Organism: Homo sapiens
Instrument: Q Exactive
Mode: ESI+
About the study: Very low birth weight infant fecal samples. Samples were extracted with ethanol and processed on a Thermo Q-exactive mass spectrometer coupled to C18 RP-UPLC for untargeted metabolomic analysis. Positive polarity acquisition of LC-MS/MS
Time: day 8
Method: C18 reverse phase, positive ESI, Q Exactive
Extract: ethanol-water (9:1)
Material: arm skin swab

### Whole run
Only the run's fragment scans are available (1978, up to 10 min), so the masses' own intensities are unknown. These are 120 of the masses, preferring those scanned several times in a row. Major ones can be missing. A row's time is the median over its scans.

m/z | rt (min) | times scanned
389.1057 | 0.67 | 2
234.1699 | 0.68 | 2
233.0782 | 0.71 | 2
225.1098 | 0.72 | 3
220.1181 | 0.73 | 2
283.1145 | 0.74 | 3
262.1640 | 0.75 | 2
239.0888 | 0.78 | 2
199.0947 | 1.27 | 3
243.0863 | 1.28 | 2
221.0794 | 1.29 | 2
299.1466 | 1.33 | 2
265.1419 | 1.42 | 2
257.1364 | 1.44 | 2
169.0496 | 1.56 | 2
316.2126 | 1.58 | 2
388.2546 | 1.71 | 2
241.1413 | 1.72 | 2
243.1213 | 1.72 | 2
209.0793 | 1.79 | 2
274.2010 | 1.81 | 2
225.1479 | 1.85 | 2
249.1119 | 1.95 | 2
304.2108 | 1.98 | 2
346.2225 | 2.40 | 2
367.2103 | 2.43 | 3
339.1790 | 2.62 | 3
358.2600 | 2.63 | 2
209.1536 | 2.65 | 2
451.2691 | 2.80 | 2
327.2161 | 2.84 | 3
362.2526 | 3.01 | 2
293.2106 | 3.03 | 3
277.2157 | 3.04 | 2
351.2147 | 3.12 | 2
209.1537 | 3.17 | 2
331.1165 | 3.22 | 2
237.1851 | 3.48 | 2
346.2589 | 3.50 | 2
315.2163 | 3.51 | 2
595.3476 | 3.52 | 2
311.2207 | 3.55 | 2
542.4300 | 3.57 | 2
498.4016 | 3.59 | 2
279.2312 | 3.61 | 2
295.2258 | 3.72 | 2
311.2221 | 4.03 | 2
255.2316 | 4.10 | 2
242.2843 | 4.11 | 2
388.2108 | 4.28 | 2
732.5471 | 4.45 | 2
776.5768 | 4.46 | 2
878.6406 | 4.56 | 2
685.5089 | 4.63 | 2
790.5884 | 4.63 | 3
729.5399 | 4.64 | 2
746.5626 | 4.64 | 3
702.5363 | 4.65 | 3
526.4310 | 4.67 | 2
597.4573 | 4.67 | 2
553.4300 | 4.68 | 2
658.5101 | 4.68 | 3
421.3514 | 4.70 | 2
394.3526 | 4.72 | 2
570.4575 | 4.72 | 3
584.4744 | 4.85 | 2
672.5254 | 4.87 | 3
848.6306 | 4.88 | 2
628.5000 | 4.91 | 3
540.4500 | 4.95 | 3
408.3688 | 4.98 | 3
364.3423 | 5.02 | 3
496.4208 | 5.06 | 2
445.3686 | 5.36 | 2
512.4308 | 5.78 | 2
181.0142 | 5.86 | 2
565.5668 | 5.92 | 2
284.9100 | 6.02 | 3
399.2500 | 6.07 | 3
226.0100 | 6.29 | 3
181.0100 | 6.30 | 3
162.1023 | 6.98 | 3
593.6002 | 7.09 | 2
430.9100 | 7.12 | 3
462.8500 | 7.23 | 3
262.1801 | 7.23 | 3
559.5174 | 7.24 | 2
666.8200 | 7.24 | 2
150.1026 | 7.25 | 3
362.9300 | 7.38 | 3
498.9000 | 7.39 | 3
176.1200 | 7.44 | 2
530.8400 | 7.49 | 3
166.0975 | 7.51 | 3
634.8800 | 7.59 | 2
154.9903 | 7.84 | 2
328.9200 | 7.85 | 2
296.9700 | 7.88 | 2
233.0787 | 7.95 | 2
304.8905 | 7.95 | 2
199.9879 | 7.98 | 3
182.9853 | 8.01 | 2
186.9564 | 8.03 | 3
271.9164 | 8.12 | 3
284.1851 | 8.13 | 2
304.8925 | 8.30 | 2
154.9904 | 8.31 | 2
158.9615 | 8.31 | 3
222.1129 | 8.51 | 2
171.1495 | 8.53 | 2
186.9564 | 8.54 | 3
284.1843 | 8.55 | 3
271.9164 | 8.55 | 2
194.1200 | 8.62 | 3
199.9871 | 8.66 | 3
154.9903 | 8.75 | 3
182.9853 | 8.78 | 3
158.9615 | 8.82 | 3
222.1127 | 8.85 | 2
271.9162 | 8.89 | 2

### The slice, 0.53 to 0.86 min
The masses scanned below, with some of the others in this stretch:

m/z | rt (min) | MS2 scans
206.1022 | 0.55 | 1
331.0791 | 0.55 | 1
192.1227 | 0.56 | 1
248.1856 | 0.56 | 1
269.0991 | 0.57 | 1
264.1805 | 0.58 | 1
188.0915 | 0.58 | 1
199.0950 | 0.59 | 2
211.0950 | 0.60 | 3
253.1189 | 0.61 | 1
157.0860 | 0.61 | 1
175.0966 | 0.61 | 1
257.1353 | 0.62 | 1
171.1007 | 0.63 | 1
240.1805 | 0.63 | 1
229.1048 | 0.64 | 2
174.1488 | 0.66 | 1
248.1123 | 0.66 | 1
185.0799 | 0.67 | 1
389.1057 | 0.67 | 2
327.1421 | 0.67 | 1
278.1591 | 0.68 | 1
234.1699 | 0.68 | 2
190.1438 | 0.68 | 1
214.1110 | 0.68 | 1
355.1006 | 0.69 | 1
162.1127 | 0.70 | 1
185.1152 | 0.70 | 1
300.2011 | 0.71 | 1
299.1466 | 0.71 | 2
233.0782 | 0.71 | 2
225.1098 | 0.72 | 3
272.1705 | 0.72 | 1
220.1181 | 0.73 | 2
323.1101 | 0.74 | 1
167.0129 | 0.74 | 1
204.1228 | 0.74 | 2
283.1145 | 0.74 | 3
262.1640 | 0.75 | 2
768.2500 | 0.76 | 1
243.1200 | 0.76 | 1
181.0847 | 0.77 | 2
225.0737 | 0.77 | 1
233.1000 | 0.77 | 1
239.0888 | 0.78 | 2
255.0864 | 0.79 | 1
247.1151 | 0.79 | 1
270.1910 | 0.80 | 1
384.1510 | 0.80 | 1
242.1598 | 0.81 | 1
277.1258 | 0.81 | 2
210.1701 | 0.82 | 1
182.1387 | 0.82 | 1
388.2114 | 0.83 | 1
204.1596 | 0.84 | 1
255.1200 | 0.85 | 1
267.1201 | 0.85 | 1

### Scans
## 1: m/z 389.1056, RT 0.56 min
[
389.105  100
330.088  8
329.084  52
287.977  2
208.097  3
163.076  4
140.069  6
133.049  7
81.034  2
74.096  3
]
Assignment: Likely formula C14H22O11 ([M+Na]+, ion C14H22NaO11+). This ion alone may not settle the call. Confidence 0.85.
Fragment ions:
- 81.034 C5H5O+
- 133.049 C5H9O4+
- 163.076 C10H11O2+
- 329.084 C12H18NaO9+ (C2H4O2 lost)
- 389.105 precursor

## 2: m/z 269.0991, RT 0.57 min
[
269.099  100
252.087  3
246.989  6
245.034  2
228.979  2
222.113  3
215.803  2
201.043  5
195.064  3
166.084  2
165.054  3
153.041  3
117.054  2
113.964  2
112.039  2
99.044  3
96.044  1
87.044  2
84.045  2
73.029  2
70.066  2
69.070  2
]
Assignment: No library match. No formula scored well. Fragments with one fitting formula: 117.054 C5H9O3+, 112.039 C5H6NO2+, 87.044 C4H7O2+, 73.029 C3H5O2+, 69.070 C5H9+.

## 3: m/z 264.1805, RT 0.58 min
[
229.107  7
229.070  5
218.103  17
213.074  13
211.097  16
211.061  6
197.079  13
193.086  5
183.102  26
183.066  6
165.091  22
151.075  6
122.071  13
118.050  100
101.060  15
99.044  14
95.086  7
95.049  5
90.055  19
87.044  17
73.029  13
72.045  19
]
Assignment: Best ion formula, uncertain: C12H26NO5+. This ion alone may not settle the call. Confidence 0.72.
Fragment ions:
- 72.045 C3H6NO+
- 73.029 C3H5O2+
- 87.044 C4H7O2+
- 90.055 C3H8NO2+
- 95.049 C6H7O+
- 95.086 C7H11+
- 99.044 C5H7O2+
- 101.060 C5H9O2+
- 118.050 C4H8NO3+
- 151.075 C9H11O2+
- 165.091 C10H13O2+
- 183.102 C10H15O3+

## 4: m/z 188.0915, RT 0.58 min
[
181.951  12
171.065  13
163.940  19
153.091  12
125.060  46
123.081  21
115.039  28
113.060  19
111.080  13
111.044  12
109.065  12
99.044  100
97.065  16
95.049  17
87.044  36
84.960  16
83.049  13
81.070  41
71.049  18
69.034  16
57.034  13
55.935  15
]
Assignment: [M+H]+ of C8H13NO4; best candidate, uncertain: 2-(4-oxopentanoylamino)propanoic acid, CC(=O)CCC(=O)NC(C)C(=O)O. Confidence 0.60.
Chance of each structure for C8H13NO4 [M+H]+:
- 2-(4-oxopentanoylamino)propanoic acid, CC(=O)CCC(=O)NC(C)C(=O)O: 0.60
- other: 0.40
Fragment ions:
- 57.034 C3H5O+
- 69.034 C4H5O+
- 71.049 C4H7O+
- 81.070 C6H9+
- 83.049 C5H7O+
- 87.044 C4H7O2+
- 95.049 C6H7O+ (C2H7NO3 lost)
- 97.065 C6H9O+ (C2H5NO3 lost)
- 99.044 C5H7O2+ (C3H7NO2 lost)
- 109.065 C7H9O+ (CH5NO3 lost)
- 111.044 C6H7O2+ (C2H7NO2 lost)
- 111.080 C7H11O+ (CH3NO3 lost)
- 113.060 C6H9O2+ (C2H5NO2 lost)
- 115.039 C5H7O3+ (C3H7NO lost)
- 125.060 C7H9O2+ (CH5NO2 lost)
- 171.065 C8H11O4+ (NH3 lost)

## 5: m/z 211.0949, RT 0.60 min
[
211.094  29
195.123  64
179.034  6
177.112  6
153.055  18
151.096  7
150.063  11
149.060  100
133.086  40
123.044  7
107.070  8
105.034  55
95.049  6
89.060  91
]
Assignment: Likely formula C11H14O4 ([M+H]+, ion C11H15O4+). A better scan would help confirm this. Confidence 0.79.
Chance of each structure for C11H14O4 [M+H]+:
- 2-(2-Hydroxyethoxy)ethyl benzoate, O=C(OCCOCCO)c1ccccc1: 0.44
- other: 0.56
Fragment ions:
- 89.060 C4H9O2+
- 95.049 C6H7O+
- 105.034 C7H5O+
- 107.070 C4H11O3+
- 123.044 C7H7O2+ (C4H8O2 lost)
- 149.060 C9H9O2+ (C2H6O2 lost)
- 153.055 C8H9O3+ (C3H6O lost)

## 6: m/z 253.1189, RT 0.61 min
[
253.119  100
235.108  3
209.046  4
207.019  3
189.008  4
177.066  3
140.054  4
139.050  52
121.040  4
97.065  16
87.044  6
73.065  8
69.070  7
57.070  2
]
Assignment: Likely formula C12H16N2O4 ([M+H]+, ion C12H17N2O4+). Confidence 0.72.
Fragment ions:
- 57.070 C4H9+
- 69.070 C5H9+
- 73.065 C4H9O+
- 87.044 C4H7O2+
- 97.065 C6H9O+
- 121.040 C6H5N2O+
- 139.050 C6H7N2O2+
- 177.066 C9H9N2O2+ (C3H8O2 lost)
- 235.108 C12H15N2O3+ (H2O lost)
- 253.119 precursor

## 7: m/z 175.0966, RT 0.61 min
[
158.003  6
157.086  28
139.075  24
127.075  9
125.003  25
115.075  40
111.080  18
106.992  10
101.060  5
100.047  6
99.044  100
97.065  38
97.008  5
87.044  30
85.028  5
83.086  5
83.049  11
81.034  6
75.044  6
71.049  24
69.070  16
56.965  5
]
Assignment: Ion formula C8H15O4+; adduct and structure open. Confidence 1.00.
Fragment ions:
- 69.070 C5H9+
- 71.049 C4H7O+
- 75.044 C3H7O2+
- 81.034 C5H5O+
- 83.049 C5H7O+ (C3H8O3 lost)
- 83.086 C6H11+ (C2H4O4 lost)
- 85.028 C4H5O2+ (C4H10O2 lost)
- 87.044 C4H7O2+ (C4H8O2 lost)
- 97.065 C6H9O+ (C2H6O3 lost)
- 99.044 C5H7O2+ (C3H8O2 lost)
- 101.060 C5H9O2+ (C3H6O2 lost)
- 111.080 C7H11O+ (CH2O2 + H2O lost)
- 115.075 C6H11O2+ (C2H4O2 lost)
- 127.075 C7H11O2+ (CH4O2 lost)
- 139.075 C8H11O2+ (2 H2O lost)
- 157.086 C8H13O3+ (H2O lost)

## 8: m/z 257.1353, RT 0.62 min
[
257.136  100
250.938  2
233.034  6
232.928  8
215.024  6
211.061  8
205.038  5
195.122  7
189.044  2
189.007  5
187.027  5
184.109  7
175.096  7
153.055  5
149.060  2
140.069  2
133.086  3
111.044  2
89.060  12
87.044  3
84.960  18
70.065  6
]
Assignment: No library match. No formula scored well. Fragments with one fitting formula: 89.060 C4H9O2+, 87.044 C4H7O2+. Often a marker: 89.060 (polyethylene glycol unit); isomers are possible.

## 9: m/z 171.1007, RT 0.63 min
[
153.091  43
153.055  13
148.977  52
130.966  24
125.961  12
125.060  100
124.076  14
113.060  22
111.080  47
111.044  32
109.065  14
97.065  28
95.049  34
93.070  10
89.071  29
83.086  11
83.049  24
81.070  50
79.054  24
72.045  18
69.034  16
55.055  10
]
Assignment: Likely formula C9H14O3 ([M+H]+, ion C9H15O3+). Confidence 0.90.
Fragment ions:
- 55.055 C4H7+
- 69.034 C4H5O+
- 79.054 C6H7+ (C3H8O3 lost)
- 81.070 C6H9+ (C3H6O3 lost)
- 83.049 C5H7O+ (C4H8O2 lost)
- 83.086 C6H11+ (C3H4O3 lost)
- 93.070 C7H9+ (C2H6O3 lost)
- 95.049 C6H7O+ (C3H8O2 lost)
- 97.065 C6H9O+ (C3H6O2 lost)
- 109.065 C7H9O+ (C2H6O2 lost)
- 111.044 C6H7O2+ (C3H8O lost)
- 111.080 C7H11O+ (C2H4O2 lost)
- 113.060 C6H9O2+ (C3H6O lost)
- 125.060 C7H9O2+ (C2H6O lost)
- 153.091 C9H13O2+ (H2O lost)

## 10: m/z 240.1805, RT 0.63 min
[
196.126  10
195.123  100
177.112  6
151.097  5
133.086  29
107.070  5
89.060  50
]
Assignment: Likely 3,6,9,12-Tetraoxatetradecan-1-ol, CCOCCOCCOCCOCCO (C10H22O5, [M+NH4]+). Confidence 0.73. Class: Organooxygen compounds.
Chance of each structure for C10H22O5 [M+NH4]+:
- 3,6,9,12-Tetraoxatetradecan-1-ol, CCOCCOCCOCCOCCO: 0.73
- other: 0.27
Fragment ions:
- 89.060 C4H9O2+
- 107.070 C4H11O3+
- 151.097 C6H15O4+ (C4H11NO lost)
- 177.112 C8H17O4+
- 195.123 C8H19O5+ (C2H7N lost)

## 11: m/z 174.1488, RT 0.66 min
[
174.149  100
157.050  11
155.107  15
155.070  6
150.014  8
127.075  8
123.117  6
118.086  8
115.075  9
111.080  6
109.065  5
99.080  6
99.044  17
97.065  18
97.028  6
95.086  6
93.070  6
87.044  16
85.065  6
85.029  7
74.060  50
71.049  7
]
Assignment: [M+H]+ of C9H19NO2; best candidate, uncertain: CC1(C)CC(O)CC(C)(C)N1O. Confidence 0.55.
Chance of each structure for C9H19NO2 [M+H]+:
- CC1(C)CC(O)CC(C)(C)N1O: 0.55
- 3,3,7,7-tetramethyloxazepan-5-ol, CC1(C)CC(O)CC(C)(C)ON1: 0.03
- other: 0.42
Fragment ions:
- 71.049 C4H7O+
- 74.060 C3H8NO+
- 85.029 C4H5O2+
- 85.065 C5H9O+ (C4H11NO lost)
- 87.044 C4H7O2+ (C5H13N lost)
- 93.070 C7H9+
- 95.086 C7H11+
- 97.065 C6H9O+
- 99.080 C6H11O+ (C3H9NO lost)
- 111.080 C7H11O+
- 115.075 C6H11O2+ (C3H9N lost)
- 118.086 C5H12NO2+ (C4H8 lost)
- 174.149 precursor

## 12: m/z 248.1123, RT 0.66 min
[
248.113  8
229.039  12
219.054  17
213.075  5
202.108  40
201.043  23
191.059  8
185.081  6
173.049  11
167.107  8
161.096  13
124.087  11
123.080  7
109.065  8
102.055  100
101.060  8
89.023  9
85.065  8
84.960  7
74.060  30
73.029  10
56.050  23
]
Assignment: Best ion formula, uncertain: C10H18NO6+. Confidence 0.69. Class: Carboxylic acids and derivatives.
Fragment ions:
- 56.050 C3H6N+
- 73.029 C3H5O2+
- 74.060 C3H8NO+
- 85.065 C5H9O+
- 89.023 C3H5O3+
- 101.060 C5H9O2+
- 102.055 C4H8NO2+
- 109.065 C7H9O+
- 123.080 C8H11O+
- 185.081 C9H13O4+ (CH5NO2 lost)
- 202.108 C9H16NO4+ (CH2O2 lost)
- 213.075 C10H13O5+ (H2O + NH3 lost)
- 248.113 precursor

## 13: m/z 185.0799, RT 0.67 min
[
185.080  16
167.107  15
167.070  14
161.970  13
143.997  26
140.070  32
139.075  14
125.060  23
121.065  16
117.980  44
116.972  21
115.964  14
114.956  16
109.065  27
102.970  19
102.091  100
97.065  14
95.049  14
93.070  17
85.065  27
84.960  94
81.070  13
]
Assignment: Ion formula C9H13O4+; adduct and structure open. A better scan would help confirm this. Much of the strong signal is not assigned to this ion.

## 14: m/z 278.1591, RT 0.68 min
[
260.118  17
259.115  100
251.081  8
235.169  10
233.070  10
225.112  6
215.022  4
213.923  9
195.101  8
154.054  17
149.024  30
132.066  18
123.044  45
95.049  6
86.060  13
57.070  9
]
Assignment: Ion formula C12H24NO6+; adduct and structure open. A better scan would help confirm this.

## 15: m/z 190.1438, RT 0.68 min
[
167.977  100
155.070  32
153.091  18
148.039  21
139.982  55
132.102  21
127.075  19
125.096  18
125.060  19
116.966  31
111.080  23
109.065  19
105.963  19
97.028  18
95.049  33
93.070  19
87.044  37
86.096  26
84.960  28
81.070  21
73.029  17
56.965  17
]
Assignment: Ion formula C9H20NO3+; adduct and structure open. Much of the strong signal is not assigned to this ion.

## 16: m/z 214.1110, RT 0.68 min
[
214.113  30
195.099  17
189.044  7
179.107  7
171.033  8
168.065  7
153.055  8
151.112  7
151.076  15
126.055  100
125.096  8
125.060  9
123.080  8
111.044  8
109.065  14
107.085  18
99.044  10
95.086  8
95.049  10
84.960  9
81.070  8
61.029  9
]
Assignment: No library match. No formula scored well. Fragments with one fitting formula: 151.112 C10H15O+, 107.085 C8H11+, 95.086 C7H11+, 81.070 C6H9+.

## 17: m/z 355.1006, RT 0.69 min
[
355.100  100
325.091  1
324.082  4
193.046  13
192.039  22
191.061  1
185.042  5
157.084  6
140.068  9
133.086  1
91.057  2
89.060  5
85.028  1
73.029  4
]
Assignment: [M+Na]+ of C14H20O9; a weak lead is Leonuriside A, COc1cc(O)cc(OC)c1OC1OC(CO)C(O)C(O)C1O or something close to it. Confidence 0.51.
Chance of each structure for C14H20O9 [M+Na]+:
- Leonuriside A, COc1cc(O)cc(OC)c1OC1OC(CO)C(O)C(O)C1O: 0.30
- Koaburaside, COc1cc(OC2OC(CO)C(O)C(O)C2O)cc(OC)c1O: 0.17
- other: 0.53
Fragment ions:
- 73.029 C3H5O2+
- 85.028 C4H5O2+
- 89.060 C4H9O2+
- 133.086 C6H13O3+
- 157.084 C6H14NaO3+
- 185.042 C6H10NaO5+
- 192.039 C8H9NaO4+•
- 193.046 C8H10NaO4+
- 324.082 C13H17NaO8+•
- 325.091 C13H18NaO8+ (CH2O lost)
- 355.100 precursor

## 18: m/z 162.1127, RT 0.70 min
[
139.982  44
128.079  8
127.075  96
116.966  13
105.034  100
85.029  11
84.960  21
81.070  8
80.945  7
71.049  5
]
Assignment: Likely formula C7H12O3 ([M+NH4]+, ion C7H16NO3+). Much of the strong signal is not assigned to this ion.

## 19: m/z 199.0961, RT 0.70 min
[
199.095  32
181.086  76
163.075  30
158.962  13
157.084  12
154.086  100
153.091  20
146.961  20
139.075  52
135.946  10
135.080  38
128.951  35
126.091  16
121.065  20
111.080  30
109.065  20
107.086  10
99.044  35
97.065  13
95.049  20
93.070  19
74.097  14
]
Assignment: Likely formula C10H14O4 ([M+H]+, ion C10H15O4+). A better scan would help confirm this. Confidence 0.89.
Chance of each structure for C10H14O4 [M+H]+:
- 1-(2-methyl-5-oxooxolan-2-yl)pentane-1,4-dione, CC(=O)CCC(=O)C1(C)CCC(=O)O1: 0.32
- 2-(3-carboxy-2-hydroxypropyl)-3-methyl-2-cyclopentenone, CC1=C(CC(O)CC(=O)O)C(=O)CC1: 0.05
- Stagonolide d, CC1OC(=O)CCC(O)C=CC2OC12: 0.04
- other: 0.59
Fragment ions:
- 93.070 C7H9+
- 95.049 C6H7O+
- 97.065 C6H9O+
- 99.044 C5H7O2+
- 107.086 C8H11+ (C2H4O4 lost)
- 109.065 C7H9O+ (C3H6O3 lost)
- 111.080 C7H11O+ (C3H4O3 lost)
- 121.065 C8H9O+ (C2H6O3 lost)
- 135.080 C9H11O+ (CH2O2 + H2O lost)
- 139.075 C8H11O2+ (C2H4O2 lost)
- 153.091 C9H13O2+ (CH2O2 lost)
- 163.075 C10H11O2+ (2 H2O lost)
- 181.086 C10H13O3+ (H2O lost)
- 199.095 precursor

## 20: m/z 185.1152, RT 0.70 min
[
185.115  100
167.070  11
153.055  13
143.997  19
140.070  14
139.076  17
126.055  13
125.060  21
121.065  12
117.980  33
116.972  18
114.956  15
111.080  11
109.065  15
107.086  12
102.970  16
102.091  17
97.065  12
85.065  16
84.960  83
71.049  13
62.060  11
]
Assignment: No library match. No formula scored well. Fragments with one fitting formula: 62.060 C2H8NO+.

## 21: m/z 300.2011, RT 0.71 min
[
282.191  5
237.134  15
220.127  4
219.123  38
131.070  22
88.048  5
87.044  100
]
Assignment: [M+NH4]+ of C12H26O7; best candidate, uncertain: Hexaethylene glycol, OCCOCCOCCOCCOCCOCCO. Confidence 0.60.
Chance of each structure for C12H26O7 [M+NH4]+:
- Hexaethylene glycol, OCCOCCOCCOCCOCCOCCO: 0.60
- other: 0.40
Fragment ions:
- 87.044 C4H7O2+
- 131.070 C6H11O3+
- 219.123 C10H19O5+
- 237.134 C10H21O6+
- 282.191 C12H28NO6+ (H2O lost)

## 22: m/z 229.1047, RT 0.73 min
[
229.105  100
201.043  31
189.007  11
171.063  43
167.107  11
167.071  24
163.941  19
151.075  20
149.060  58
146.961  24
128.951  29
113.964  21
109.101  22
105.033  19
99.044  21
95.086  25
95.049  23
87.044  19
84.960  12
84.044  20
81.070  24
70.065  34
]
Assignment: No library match. No formula scored well. Fragments with one fitting formula: 87.044 C4H7O2+, 84.044 C4H6NO+, 70.065 C4H8N+. Often a marker: 84.044 (glutamate or glutamine fragment), 70.065 (proline immonium); isomers are possible.

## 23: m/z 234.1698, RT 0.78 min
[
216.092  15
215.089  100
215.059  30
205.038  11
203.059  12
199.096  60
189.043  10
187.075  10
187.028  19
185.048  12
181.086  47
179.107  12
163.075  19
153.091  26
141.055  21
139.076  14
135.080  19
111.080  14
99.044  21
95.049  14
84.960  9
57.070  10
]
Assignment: Likely formula C11H20O4 ([M+NH4]+, ion C11H24NO4+). Much of the strong signal is not assigned to this ion.

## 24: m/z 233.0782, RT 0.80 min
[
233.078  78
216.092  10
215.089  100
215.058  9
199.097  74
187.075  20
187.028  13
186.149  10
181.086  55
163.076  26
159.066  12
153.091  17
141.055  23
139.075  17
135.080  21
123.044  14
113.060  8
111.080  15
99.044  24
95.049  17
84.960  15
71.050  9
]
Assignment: Best ion formula, uncertain: C11H14NaO4+. A better scan would help confirm this. Confidence 0.87.
Fragment ions:
- 71.050 C4H7O+
- 95.049 C6H7O+
- 99.044 C5H7O2+
- 111.080 C7H11O+
- 113.060 C6H9O2+
- 123.044 C7H7O2+
- 135.080 C9H11O+ (C2H3NaO3 lost)
- 139.075 C8H11O2+ (C3H3NaO2 lost)
- 141.055 C7H9O3+ (C4H5NaO lost)
- 153.091 C9H13O2+ (C2HNaO2 lost)
- 159.066 C7H11O4+ (C4H3Na lost)
- 163.076 C10H11O2+ (CH3NaO2 lost)
- 181.086 C10H13O3+ (CHNaO lost)
- 233.078 precursor

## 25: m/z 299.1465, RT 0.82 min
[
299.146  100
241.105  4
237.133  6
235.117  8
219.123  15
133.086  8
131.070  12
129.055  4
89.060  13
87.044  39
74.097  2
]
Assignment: Best ion formula, uncertain: C13H24NaO6+. A better scan would help confirm this. Confidence 0.74.
Fragment ions:
- 87.044 C4H7O2+
- 89.060 C4H9O2+
- 129.055 C6H9O3+
- 131.070 C6H11O3+
- 133.086 C6H13O3+
- 219.123 C10H19O5+ (C3H5NaO lost)
- 235.117 C10H19O6+ (C3H5Na lost)
- 237.133 C10H21O6+ (C3H3Na lost)
- 241.105 C10H18NaO5+ (C3H6O lost)
- 299.146 precursor

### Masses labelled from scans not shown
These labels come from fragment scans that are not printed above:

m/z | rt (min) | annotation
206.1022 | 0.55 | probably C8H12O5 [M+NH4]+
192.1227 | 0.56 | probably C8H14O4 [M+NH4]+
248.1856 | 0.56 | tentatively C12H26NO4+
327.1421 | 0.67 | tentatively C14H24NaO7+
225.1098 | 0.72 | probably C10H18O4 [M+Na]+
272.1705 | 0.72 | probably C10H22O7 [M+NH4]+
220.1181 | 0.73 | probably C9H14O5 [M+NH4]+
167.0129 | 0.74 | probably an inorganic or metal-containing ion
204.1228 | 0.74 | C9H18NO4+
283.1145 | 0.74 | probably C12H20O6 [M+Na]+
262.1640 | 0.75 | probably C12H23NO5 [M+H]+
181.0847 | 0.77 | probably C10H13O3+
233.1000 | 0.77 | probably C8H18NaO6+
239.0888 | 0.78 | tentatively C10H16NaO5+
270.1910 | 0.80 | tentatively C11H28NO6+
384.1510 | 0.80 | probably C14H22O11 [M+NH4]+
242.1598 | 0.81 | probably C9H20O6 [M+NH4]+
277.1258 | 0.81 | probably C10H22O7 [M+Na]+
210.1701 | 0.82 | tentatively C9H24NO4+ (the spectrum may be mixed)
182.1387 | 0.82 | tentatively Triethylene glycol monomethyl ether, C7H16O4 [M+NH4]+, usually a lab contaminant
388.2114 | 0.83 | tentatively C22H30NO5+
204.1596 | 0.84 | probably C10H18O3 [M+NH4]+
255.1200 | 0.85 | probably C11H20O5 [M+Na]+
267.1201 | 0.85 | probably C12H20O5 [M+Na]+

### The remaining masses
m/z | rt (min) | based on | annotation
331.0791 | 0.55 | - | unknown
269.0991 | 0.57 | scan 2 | unknown
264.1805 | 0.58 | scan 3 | tentatively C12H26NO5+
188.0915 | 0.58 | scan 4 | tentatively 2-(4-oxopentanoylamino)propanoic acid, C8H13NO4 [M+H]+
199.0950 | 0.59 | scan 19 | probably C10H14O4 [M+H]+
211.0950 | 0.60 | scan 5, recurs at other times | probably C11H14O4 [M+H]+ (perhaps background, or a peak's tail)
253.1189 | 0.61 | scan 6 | probably C12H16N2O4 [M+H]+
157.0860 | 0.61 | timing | probably [M+H-H2O]+ of the molecule that gives 192.1227 (C8H14O4)
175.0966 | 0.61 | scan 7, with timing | probably [M+H]+ of the molecule that gives 192.1227 (C8H14O4)
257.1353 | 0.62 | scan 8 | unknown
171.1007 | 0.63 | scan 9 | probably C9H14O3 [M+H]+
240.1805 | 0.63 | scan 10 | likely 3,6,9,12-Tetraoxatetradecan-1-ol, C10H22O5 [M+NH4]+, usually a lab contaminant
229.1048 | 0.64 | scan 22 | unknown
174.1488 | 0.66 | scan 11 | tentatively CC1(C)CC(O)CC(C)(C)N1O, C9H19NO2 [M+H]+
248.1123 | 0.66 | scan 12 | tentatively C10H18NO6+
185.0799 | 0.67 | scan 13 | probably C9H13O4+ (the spectrum may be mixed)
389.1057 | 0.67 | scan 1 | probably C14H22O11 [M+Na]+
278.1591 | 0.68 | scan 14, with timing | probably [M+NH4]+ of the molecule that gives 283.1145 (C12H20O6)
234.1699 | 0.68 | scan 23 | probably C11H20O4 [M+NH4]+ (the spectrum may be mixed)
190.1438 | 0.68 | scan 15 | probably C9H20NO3+ (the spectrum may be mixed)
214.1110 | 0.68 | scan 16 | unknown
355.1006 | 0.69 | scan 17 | tentatively Leonuriside A or an isomer, C14H20O9 [M+Na]+
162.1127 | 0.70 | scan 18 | probably C7H12O3 [M+NH4]+ (the spectrum may be mixed)
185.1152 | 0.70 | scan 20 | unknown
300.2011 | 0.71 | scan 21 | tentatively Hexaethylene glycol, C12H26O7 [M+NH4]+, usually a lab contaminant
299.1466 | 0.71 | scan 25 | tentatively C13H24NaO6+
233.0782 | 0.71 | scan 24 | tentatively C11H14NaO4+
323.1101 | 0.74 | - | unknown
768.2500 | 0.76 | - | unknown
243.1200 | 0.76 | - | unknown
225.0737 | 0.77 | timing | probably [M+Na]+ of the molecule that gives 220.1181 (C9H14O5)
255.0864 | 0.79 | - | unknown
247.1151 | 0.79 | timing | probably [M+Na]+ of the molecule that gives 242.1598 (C9H20O6)

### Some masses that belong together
- At 0.56 min, 3 masses probably come from one molecule, C8H14O4: 192.1227 [M+NH4]+, 175.0966 [M+H]+ and 157.0860 [M+H-H2O]+.
- At 0.73 min, 2 masses probably come from one molecule, C9H14O5: 220.1181 [M+NH4]+ and 225.0737 [M+Na]+.
- At 0.74 min, 2 masses probably come from one molecule, C12H20O6: 283.1145 [M+Na]+ and 278.1591 [M+NH4]+.
- At 0.81 min, 2 masses probably come from one molecule, C9H20O6: 242.1598 [M+NH4]+ and 247.1151 [M+Na]+.